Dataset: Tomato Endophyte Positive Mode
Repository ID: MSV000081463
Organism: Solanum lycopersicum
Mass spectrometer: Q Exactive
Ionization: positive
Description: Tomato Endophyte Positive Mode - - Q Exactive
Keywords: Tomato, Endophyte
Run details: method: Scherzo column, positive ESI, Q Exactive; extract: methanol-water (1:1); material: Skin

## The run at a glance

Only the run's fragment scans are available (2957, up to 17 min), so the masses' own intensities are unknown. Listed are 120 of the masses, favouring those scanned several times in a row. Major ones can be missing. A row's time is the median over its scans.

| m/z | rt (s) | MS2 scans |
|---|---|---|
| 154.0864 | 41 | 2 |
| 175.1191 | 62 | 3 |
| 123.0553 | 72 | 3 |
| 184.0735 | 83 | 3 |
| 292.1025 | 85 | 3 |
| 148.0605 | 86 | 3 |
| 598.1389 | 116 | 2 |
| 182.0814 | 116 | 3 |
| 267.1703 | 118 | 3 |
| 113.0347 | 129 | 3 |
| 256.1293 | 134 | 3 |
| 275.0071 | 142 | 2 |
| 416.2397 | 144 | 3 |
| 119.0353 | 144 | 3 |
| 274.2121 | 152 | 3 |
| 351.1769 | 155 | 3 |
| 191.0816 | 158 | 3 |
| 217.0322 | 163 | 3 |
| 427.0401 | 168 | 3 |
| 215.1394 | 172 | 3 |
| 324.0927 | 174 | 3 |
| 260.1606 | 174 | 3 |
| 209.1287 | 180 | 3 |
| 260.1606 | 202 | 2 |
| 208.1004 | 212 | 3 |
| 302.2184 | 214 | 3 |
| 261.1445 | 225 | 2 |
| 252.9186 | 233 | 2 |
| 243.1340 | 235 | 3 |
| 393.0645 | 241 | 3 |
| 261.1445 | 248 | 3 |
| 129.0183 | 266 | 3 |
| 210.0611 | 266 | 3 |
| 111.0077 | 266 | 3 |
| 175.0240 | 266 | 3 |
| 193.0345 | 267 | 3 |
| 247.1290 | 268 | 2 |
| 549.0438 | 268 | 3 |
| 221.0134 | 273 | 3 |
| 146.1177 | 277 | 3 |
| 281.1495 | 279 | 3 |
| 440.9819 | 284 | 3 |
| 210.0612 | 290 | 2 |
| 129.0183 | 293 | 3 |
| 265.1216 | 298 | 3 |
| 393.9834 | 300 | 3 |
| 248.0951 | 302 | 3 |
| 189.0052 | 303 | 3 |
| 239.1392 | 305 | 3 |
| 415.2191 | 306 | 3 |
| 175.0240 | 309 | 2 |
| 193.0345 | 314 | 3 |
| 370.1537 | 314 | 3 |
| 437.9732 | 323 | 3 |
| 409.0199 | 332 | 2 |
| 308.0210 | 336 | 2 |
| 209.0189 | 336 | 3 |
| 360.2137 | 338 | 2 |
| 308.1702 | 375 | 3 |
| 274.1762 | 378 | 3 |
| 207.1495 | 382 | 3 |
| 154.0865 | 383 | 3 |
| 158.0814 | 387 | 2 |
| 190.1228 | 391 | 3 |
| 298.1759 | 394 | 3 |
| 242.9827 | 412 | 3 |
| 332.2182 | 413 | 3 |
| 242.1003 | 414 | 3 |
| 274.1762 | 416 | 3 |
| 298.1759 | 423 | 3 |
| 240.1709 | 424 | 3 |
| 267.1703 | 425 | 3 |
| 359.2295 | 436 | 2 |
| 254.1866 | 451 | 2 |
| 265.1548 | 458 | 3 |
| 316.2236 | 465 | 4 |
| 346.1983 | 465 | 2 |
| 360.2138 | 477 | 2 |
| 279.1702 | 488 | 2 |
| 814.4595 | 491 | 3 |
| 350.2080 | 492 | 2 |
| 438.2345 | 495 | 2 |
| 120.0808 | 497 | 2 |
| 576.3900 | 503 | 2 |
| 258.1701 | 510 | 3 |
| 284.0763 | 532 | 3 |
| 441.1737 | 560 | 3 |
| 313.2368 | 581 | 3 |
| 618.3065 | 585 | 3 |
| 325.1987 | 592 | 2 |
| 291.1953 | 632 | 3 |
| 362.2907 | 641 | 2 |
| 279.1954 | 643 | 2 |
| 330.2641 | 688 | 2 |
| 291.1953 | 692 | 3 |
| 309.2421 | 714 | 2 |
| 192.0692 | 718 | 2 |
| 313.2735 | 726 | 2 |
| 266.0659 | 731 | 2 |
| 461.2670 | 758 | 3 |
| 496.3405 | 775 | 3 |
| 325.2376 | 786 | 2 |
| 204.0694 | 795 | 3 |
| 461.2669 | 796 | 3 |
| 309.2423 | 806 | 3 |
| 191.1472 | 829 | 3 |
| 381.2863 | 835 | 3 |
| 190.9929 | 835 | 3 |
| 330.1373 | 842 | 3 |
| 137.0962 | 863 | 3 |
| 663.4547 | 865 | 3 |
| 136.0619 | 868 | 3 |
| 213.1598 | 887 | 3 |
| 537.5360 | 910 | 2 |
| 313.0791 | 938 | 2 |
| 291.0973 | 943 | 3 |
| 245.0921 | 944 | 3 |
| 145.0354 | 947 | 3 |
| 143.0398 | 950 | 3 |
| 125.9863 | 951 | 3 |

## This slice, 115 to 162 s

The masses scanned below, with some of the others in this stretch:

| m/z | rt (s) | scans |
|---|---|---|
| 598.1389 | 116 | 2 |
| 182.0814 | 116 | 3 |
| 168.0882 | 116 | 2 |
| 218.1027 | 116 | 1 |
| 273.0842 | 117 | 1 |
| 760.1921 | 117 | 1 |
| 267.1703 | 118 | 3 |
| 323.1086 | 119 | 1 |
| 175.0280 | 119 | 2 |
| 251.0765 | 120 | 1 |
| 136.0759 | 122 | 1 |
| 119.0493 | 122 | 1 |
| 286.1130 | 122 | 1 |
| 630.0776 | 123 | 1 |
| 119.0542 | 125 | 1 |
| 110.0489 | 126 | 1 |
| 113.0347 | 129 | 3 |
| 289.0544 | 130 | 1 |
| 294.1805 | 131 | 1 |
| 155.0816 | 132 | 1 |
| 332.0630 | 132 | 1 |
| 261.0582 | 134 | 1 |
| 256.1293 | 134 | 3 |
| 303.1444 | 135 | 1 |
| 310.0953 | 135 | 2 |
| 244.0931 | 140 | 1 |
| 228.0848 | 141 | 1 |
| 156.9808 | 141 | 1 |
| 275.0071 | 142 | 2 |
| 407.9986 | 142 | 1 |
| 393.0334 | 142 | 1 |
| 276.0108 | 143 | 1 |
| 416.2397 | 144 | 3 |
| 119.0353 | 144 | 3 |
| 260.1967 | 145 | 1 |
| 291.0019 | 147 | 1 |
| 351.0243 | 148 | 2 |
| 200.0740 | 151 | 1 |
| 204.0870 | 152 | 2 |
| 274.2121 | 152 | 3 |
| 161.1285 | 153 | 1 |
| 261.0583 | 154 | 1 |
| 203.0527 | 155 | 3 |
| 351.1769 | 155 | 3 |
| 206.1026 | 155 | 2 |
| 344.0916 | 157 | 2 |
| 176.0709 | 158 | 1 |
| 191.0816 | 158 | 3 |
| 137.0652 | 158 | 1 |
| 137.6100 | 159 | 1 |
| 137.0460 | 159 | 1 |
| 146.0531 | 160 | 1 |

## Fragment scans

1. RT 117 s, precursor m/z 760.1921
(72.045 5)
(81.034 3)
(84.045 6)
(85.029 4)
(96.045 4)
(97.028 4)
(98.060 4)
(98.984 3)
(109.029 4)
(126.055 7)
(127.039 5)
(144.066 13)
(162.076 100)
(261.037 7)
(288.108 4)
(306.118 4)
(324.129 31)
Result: Fragments with one fitting formula: 144.066 C6H10NO3+, 126.055 C6H8NO2+, 84.045 C4H6NO+, 72.045 C3H6NO+. Formula: undetermined. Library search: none.

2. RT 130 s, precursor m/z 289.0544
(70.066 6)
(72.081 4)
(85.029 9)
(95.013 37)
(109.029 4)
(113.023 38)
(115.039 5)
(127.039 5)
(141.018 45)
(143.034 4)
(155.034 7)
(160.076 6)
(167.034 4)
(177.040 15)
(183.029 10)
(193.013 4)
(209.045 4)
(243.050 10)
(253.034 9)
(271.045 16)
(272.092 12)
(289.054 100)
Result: Precursor loses H2O to 271.045, 2 H2O to 253.034. Fragments with one fitting formula: 143.034 C6H7O4+, 115.039 C5H7O3+, 113.023 C5H5O3+, 109.029 C6H5O2+, 95.013 C5H3O2+, 85.029 C4H5O2+, 72.081 C4H10N+, 70.066 C4H8N+. Formula: undetermined. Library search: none.

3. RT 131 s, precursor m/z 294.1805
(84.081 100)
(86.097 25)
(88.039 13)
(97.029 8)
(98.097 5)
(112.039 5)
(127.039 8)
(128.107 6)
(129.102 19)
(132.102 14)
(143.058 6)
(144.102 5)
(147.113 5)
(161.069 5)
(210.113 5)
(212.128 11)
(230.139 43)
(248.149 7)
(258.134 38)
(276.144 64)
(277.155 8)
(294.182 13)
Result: C15H24N3O3+; most likely C15H23N3O3 as [M+H]+. No structure assigned.
Fragment ions:
- m/z 84.081 C5H10N+
- m/z 86.097 C5H12N+
- m/z 88.039 C3H6NO2+
- m/z 97.029 C5H5O2+
- m/z 98.097 C6H12N+
- m/z 112.039 C5H6NO2+
- m/z 127.039 C6H7O3+
- m/z 128.107 C7H14NO+
- m/z 129.102 C6H13N2O+
- m/z 132.102 C6H14NO2+
- m/z 144.102 C7H14NO2+
- m/z 147.113 C6H15N2O2+
- m/z 210.113 C11H16NO3+ (C4H8N2 lost)
- m/z 212.128 C11H18NO3+ (C4H6N2 lost)
- m/z 277.155 C15H21N2O3+ (NH3 lost)
- m/z 294.182 C15H24N3O3+ precursor
Structure candidates for C15H23N3O3 [M+H]+, most likely first:
- Lysylphenylalanine, NCCCCC(N)C(=O)NC(Cc1ccccc1)C(=O)O, p=47%
- phenylalanyllysine, NCCCCC(NC(=O)C(N)Cc1ccccc1)C(=O)O, p=6%
- none of these, p=47%

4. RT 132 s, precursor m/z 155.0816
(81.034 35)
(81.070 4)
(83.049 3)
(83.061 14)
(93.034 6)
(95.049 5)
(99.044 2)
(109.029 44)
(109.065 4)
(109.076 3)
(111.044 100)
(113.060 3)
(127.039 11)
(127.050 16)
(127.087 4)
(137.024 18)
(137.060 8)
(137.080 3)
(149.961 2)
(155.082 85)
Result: C7H11N2O2+; most likely C7H10N2O2 as [M+H]+. No structure assigned.
Fragment ions:
- m/z 81.034 C5H5O+ (C2H6N2O lost)
- m/z 81.070 C6H9+ (CH2N2O2 lost)
- m/z 83.061 C4H7N2+ (C3H4O2 lost)
- m/z 93.034 C6H5O+ (CH6N2O lost)
- m/z 95.049 C6H7O+ (CH4N2O lost)
- m/z 109.029 C6H5O2+ (CH6N2 lost)
- m/z 111.044 C6H7O2+ (CH4N2 lost)
- m/z 127.050 C5H7N2O2+ (C2H4 lost)
- m/z 155.082 C7H11N2O2+ precursor

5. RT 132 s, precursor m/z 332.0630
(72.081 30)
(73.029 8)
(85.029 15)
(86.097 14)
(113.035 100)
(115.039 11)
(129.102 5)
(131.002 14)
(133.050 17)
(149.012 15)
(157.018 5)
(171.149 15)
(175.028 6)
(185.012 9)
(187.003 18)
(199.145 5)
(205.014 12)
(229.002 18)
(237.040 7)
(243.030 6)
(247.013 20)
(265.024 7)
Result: Fragments with one fitting formula: 129.102 C6H13N2O+, 115.039 C5H7O3+, 113.035 C4H5N2O2+, 86.097 C5H12N+, 85.029 C4H5O2+, 73.029 C3H5O2+, 72.081 C4H10N+. Formula: undetermined. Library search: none.

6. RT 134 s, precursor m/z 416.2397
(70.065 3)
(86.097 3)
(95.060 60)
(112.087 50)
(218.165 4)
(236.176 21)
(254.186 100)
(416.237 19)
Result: C19H34N3O7+; most likely C19H33N3O7 as [M+H]+. No structure assigned.
Fragment ions:
- m/z 95.060 C5H7N2+
- m/z 112.087 C5H10N3+
- m/z 236.176 C13H22N3O+
- m/z 254.186 C13H24N3O2+
- m/z 416.237 C19H34N3O7+ precursor

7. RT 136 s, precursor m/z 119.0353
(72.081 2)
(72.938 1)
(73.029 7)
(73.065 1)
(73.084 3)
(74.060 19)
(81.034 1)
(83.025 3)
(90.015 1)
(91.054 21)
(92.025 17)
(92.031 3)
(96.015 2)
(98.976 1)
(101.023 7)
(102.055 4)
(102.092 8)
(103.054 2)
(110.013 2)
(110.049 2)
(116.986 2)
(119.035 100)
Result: Composition C5H3N4+; not identified further. This scan alone may not settle the call.

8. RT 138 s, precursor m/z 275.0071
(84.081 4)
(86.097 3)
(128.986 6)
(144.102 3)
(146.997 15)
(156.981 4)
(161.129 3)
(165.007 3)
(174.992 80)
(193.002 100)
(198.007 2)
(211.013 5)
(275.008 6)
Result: Reads as metal adduct ion.

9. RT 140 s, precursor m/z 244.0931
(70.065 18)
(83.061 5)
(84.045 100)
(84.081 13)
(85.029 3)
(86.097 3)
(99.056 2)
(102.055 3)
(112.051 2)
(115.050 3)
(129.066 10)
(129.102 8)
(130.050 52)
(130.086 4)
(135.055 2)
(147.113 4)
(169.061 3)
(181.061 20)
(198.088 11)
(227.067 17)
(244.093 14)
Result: [M+H]+ of C9H13N3O5, probably gamma-Glutamyl-beta-cyanoalanine, N#CCC(NC(=O)CCC(N)C(=O)O)C(=O)O. Likely class: Carboxylic acids and derivatives.
Fragment ions:
- m/z 70.065 C4H8N+
- m/z 83.061 C4H7N2+
- m/z 84.045 C4H6NO+
- m/z 84.081 C5H10N+
- m/z 129.066 C5H9N2O2+
- m/z 129.102 C6H13N2O+
- m/z 130.050 C5H8NO3+
- m/z 181.061 C8H9N2O3+ (CH5NO2 lost)
- m/z 198.088 C8H12N3O3+ (CH2O2 lost)
- m/z 227.067 C9H11N2O5+ (NH3 lost)
- m/z 244.093 C9H14N3O5+ precursor
Structure candidates for C9H13N3O5 [M+H]+, most likely first:
- gamma-Glutamyl-beta-cyanoalanine, N#CCC(NC(=O)CCC(N)C(=O)O)C(=O)O, p=73%
- none of these, p=27%

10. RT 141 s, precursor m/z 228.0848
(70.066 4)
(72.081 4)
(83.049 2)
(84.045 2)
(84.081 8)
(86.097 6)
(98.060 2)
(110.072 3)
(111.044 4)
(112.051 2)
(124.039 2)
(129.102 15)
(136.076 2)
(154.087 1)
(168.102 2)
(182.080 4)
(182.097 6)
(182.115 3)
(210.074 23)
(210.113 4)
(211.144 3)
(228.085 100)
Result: C8H15NNaO5+; most likely C8H15NO5 as [M+Na]+. No structure assigned. This scan alone may not settle the call.
Fragment ions:
- m/z 70.066 C4H8N+
- m/z 72.081 C4H10N+
- m/z 83.049 C5H7O+
- m/z 84.045 C4H6NO+
- m/z 84.081 C5H10N+
- m/z 86.097 C5H12N+
- m/z 98.060 C5H8NO+
- m/z 111.044 C6H7O2+
- m/z 124.039 C6H6NO2+
- m/z 136.076 C8H10NO+
- m/z 154.087 C8H12NO2+
- m/z 182.080 C7H13NNaO3+ (CH2O2 lost)
- m/z 210.074 C8H13NNaO4+ (H2O lost)
- m/z 228.085 C8H15NNaO5+ precursor

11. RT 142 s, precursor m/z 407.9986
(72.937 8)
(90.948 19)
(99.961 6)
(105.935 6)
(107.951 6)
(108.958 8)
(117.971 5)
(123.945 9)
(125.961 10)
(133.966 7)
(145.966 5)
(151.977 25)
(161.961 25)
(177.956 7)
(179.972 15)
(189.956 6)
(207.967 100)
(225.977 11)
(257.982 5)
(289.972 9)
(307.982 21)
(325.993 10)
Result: Reads as inorganic or metal-containing ion.

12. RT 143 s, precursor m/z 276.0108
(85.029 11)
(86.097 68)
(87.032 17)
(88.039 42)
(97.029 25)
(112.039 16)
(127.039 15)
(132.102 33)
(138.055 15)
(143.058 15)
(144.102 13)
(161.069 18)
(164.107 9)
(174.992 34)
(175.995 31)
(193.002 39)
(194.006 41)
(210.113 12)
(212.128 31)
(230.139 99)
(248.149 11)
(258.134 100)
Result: Fragments with one fitting formula: 97.029 C5H5O2+, 88.039 C3H6NO2+, 85.029 C4H5O2+. Formula: undetermined. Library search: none.

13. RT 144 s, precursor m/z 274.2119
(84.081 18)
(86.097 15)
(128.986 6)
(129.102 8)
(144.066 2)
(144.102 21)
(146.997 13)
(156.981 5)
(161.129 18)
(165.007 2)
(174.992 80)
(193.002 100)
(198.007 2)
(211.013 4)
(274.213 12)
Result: Tentative composition C13H28N3O3+. This scan alone may not settle the call. Some main peaks are unassigned, so the spectrum may be mixed.

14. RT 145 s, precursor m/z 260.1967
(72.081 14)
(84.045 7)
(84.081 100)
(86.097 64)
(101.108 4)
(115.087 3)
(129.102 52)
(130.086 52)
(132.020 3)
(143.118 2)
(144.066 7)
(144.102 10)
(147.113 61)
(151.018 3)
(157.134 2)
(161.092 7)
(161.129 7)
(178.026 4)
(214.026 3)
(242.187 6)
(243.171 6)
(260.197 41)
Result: C12H26N3O3+; most likely C12H25N3O3 as [M+H]+. No structure assigned. Likely class: Carboxylic acids and derivatives.
Fragment ions:
- m/z 72.081 C4H10N+
- m/z 84.045 C4H6NO+
- m/z 84.081 C5H10N+
- m/z 86.097 C5H12N+
- m/z 129.102 C6H13N2O+
- m/z 130.086 C6H12NO2+
- m/z 144.066 C6H10NO3+
- m/z 144.102 C7H14NO2+
- m/z 147.113 C6H15N2O2+
- m/z 161.092 C6H13N2O3+ (C6H13N lost)
- m/z 161.129 C7H17N2O2+ (C5H9NO lost)
- m/z 242.187 C12H24N3O2+ (H2O lost)
- m/z 243.171 C12H23N2O3+ (NH3 lost)
- m/z 260.197 C12H26N3O3+ precursor
Structure candidates for C12H25N3O3 [M+H]+, most likely first:
- isoleucyl-lysine, CCC(C)C(N)C(=O)NC(CCCCN)C(=O)O, p=20%
- leucyllysine, CC(C)CC(N)C(=O)NC(CCCCN)C(=O)O, p=12%
- none of these, p=68%

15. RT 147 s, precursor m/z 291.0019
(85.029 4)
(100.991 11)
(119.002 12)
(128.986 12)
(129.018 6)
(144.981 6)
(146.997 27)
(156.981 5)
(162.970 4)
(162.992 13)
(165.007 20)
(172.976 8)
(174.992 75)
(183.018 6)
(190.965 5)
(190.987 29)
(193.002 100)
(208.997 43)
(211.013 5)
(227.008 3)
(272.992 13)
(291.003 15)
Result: Precursor loses H2O to 272.992. Ranked ion formulas (unconfirmed): C6H13O9P2+ 0.61. If right, neutral C6H12O9P2, [M+H]+. Under C6H13O9P2+: assigned ions: 272.992 C6H11O8P2+, 208.997 C2H11O7P2+, 193.002 C2H11O6P2+, 190.987 C2H9O6P2+, 174.992 C2H9O5P2+, 172.976 C2H7O5P2+, 162.992 CH9O5P2+, 162.970 C4H5O3P2+, 156.981 C2H7O4P2+, 146.997 CH9O4P2+, 144.981 CH7O4P2+, 129.018 C5H5O4+, 128.986 CH7O3P2+, 119.002 H9O3P2+, 85.029 C4H5O2+. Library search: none.

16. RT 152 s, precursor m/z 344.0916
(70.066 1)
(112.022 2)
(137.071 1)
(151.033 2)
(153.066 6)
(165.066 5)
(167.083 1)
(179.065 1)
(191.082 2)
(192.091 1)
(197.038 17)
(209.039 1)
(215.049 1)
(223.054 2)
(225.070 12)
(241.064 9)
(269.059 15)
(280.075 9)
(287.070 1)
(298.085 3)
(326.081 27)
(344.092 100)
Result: C13H18N3O6S+; most likely C13H17N3O6S as [M+H]+. No structure assigned.
Fragment ions:
- m/z 112.022 C5H6NS+
- m/z 151.033 C7H7N2S+
- m/z 153.066 C7H9N2O2+
- m/z 165.066 C8H9N2O2+
- m/z 191.082 C10H11N2O2+
- m/z 197.038 C8H9N2O2S+
- m/z 215.049 C8H11N2O3S+
- m/z 223.054 C10H11N2O2S+
- m/z 225.070 C10H13N2O2S+
- m/z 241.064 C10H13N2O3S+
- m/z 269.059 C11H13N2O4S+ (C2H5NO2 lost)
- m/z 280.075 C12H14N3O3S+ (CH2O2 + H2O lost)
- m/z 298.085 C12H16N3O4S+ (CH2O2 lost)
- m/z 326.081 C13H16N3O5S+ (H2O lost)
- m/z 344.092 C13H18N3O6S+ precursor

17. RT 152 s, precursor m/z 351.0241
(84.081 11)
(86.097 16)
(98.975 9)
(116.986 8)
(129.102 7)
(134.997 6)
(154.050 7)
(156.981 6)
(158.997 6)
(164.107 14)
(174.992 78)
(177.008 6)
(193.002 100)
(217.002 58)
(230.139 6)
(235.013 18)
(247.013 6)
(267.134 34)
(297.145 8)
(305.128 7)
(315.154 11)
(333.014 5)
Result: Reads as metal adduct ion.

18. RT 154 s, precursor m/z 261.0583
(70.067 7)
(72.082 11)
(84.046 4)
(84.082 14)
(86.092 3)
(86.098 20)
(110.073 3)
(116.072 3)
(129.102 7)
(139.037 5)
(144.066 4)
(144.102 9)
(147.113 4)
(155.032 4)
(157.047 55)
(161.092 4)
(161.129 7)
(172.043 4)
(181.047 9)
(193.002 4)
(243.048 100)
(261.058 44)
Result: Precursor loses H2O to 243.048. Formula: undetermined. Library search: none.

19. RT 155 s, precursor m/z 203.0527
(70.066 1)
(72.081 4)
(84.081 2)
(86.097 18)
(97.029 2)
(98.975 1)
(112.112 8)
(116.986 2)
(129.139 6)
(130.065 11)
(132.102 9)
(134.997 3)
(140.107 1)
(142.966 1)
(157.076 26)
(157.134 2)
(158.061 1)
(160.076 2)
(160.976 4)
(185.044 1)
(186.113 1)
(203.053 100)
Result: Fragments with one fitting formula: 157.076 C10H9N2+, 130.065 C9H8N+. Often a marker: 130.065 (indole methylene); isomers are possible. Formula: undetermined. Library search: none.

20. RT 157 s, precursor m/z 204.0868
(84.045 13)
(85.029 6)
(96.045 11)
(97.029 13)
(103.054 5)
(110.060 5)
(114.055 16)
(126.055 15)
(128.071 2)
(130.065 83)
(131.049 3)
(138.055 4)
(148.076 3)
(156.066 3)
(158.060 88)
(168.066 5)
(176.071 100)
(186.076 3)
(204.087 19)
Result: Composition C8H14NO5+; not identified further. Some main peaks are unassigned, so the spectrum may be mixed.

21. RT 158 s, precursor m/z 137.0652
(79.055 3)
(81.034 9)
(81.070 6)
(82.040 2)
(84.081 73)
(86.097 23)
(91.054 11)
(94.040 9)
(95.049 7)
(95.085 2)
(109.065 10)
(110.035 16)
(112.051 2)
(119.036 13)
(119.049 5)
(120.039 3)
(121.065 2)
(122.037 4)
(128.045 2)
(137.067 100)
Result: Tentative composition C5H6N5+. What was isolated is the M+1 isotope of that ion.

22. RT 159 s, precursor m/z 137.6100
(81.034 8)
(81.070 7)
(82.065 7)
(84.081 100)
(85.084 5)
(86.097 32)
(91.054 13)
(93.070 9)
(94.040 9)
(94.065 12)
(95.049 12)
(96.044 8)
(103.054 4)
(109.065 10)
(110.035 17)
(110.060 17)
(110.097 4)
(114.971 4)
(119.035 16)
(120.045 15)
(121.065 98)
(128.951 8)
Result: Formula: undetermined. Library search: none.

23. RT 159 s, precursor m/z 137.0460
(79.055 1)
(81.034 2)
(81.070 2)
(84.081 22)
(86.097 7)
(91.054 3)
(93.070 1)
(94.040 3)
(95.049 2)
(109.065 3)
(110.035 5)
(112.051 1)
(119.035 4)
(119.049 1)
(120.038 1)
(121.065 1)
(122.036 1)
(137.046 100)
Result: C5H5N4O+; most likely C5H4N4O as [M+H]+. No structure assigned.

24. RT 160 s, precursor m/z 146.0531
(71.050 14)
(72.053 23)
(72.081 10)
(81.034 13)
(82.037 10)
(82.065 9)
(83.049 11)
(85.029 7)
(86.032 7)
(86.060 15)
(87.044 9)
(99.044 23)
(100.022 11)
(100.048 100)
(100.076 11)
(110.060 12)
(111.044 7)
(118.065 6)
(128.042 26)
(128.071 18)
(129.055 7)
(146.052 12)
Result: Composition C6H9O4+; not identified further. What was isolated is the M+1 isotope of that ion.

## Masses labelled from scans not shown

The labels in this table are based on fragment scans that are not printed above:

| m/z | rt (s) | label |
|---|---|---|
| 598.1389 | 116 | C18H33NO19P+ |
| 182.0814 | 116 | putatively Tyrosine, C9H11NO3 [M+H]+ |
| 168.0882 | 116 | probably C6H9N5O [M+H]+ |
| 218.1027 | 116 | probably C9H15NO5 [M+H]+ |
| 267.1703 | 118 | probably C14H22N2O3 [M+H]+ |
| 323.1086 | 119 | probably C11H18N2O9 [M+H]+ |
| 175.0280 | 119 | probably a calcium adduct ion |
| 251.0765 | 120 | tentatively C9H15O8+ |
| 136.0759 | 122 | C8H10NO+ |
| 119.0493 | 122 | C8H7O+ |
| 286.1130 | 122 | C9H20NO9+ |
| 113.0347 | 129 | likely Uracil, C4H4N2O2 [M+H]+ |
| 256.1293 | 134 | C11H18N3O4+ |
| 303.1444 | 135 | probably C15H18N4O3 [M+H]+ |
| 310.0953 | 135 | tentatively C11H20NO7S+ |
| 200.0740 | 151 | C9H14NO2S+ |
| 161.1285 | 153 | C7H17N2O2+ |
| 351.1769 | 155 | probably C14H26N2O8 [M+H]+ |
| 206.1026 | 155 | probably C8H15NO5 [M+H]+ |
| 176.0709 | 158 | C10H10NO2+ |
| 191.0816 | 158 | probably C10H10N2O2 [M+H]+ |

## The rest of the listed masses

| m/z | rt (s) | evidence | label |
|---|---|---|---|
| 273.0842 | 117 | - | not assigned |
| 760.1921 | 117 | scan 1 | not assigned |
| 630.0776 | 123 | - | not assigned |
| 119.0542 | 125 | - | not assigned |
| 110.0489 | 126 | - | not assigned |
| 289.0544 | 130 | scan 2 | not assigned |
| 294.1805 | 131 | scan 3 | probably C15H23N3O3 [M+H]+ |
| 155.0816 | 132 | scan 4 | probably C7H10N2O2 [M+H]+ |
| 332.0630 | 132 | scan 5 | not assigned |
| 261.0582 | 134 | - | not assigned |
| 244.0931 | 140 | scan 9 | likely gamma-Glutamyl-beta-cyanoalanine, C9H13N3O5 [M+H]+ |
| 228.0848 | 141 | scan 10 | probably C8H15NO5 [M+Na]+ |
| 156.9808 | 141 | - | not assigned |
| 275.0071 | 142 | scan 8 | probably a metal adduct ion |
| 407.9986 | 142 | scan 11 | probably an inorganic or metal-containing ion |
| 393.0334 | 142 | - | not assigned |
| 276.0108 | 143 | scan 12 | not assigned |
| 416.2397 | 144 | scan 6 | probably C19H33N3O7 [M+H]+ |
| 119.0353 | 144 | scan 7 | probably C5H3N4+ |
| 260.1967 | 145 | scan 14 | probably C12H25N3O3 [M+H]+ |
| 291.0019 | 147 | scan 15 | not assigned |
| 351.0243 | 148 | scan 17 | probably a metal adduct ion |
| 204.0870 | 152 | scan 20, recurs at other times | probably C8H14NO5+ (the spectrum may be mixed) (perhaps background, or a peak's tail) |
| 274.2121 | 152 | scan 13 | tentatively C13H28N3O3+ (the spectrum may be mixed) |
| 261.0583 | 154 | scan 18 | not assigned |
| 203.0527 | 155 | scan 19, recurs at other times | not assigned (perhaps background, or a peak's tail) |
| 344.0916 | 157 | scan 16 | probably C13H17N3O6S [M+H]+ |
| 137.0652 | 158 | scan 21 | perhaps an isotope peak of C5H6N5+ |
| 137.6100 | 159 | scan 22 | not assigned |
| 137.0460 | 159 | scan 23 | probably C5H4N4O [M+H]+ |
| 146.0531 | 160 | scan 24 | perhaps an isotope peak of C6H9O4+ |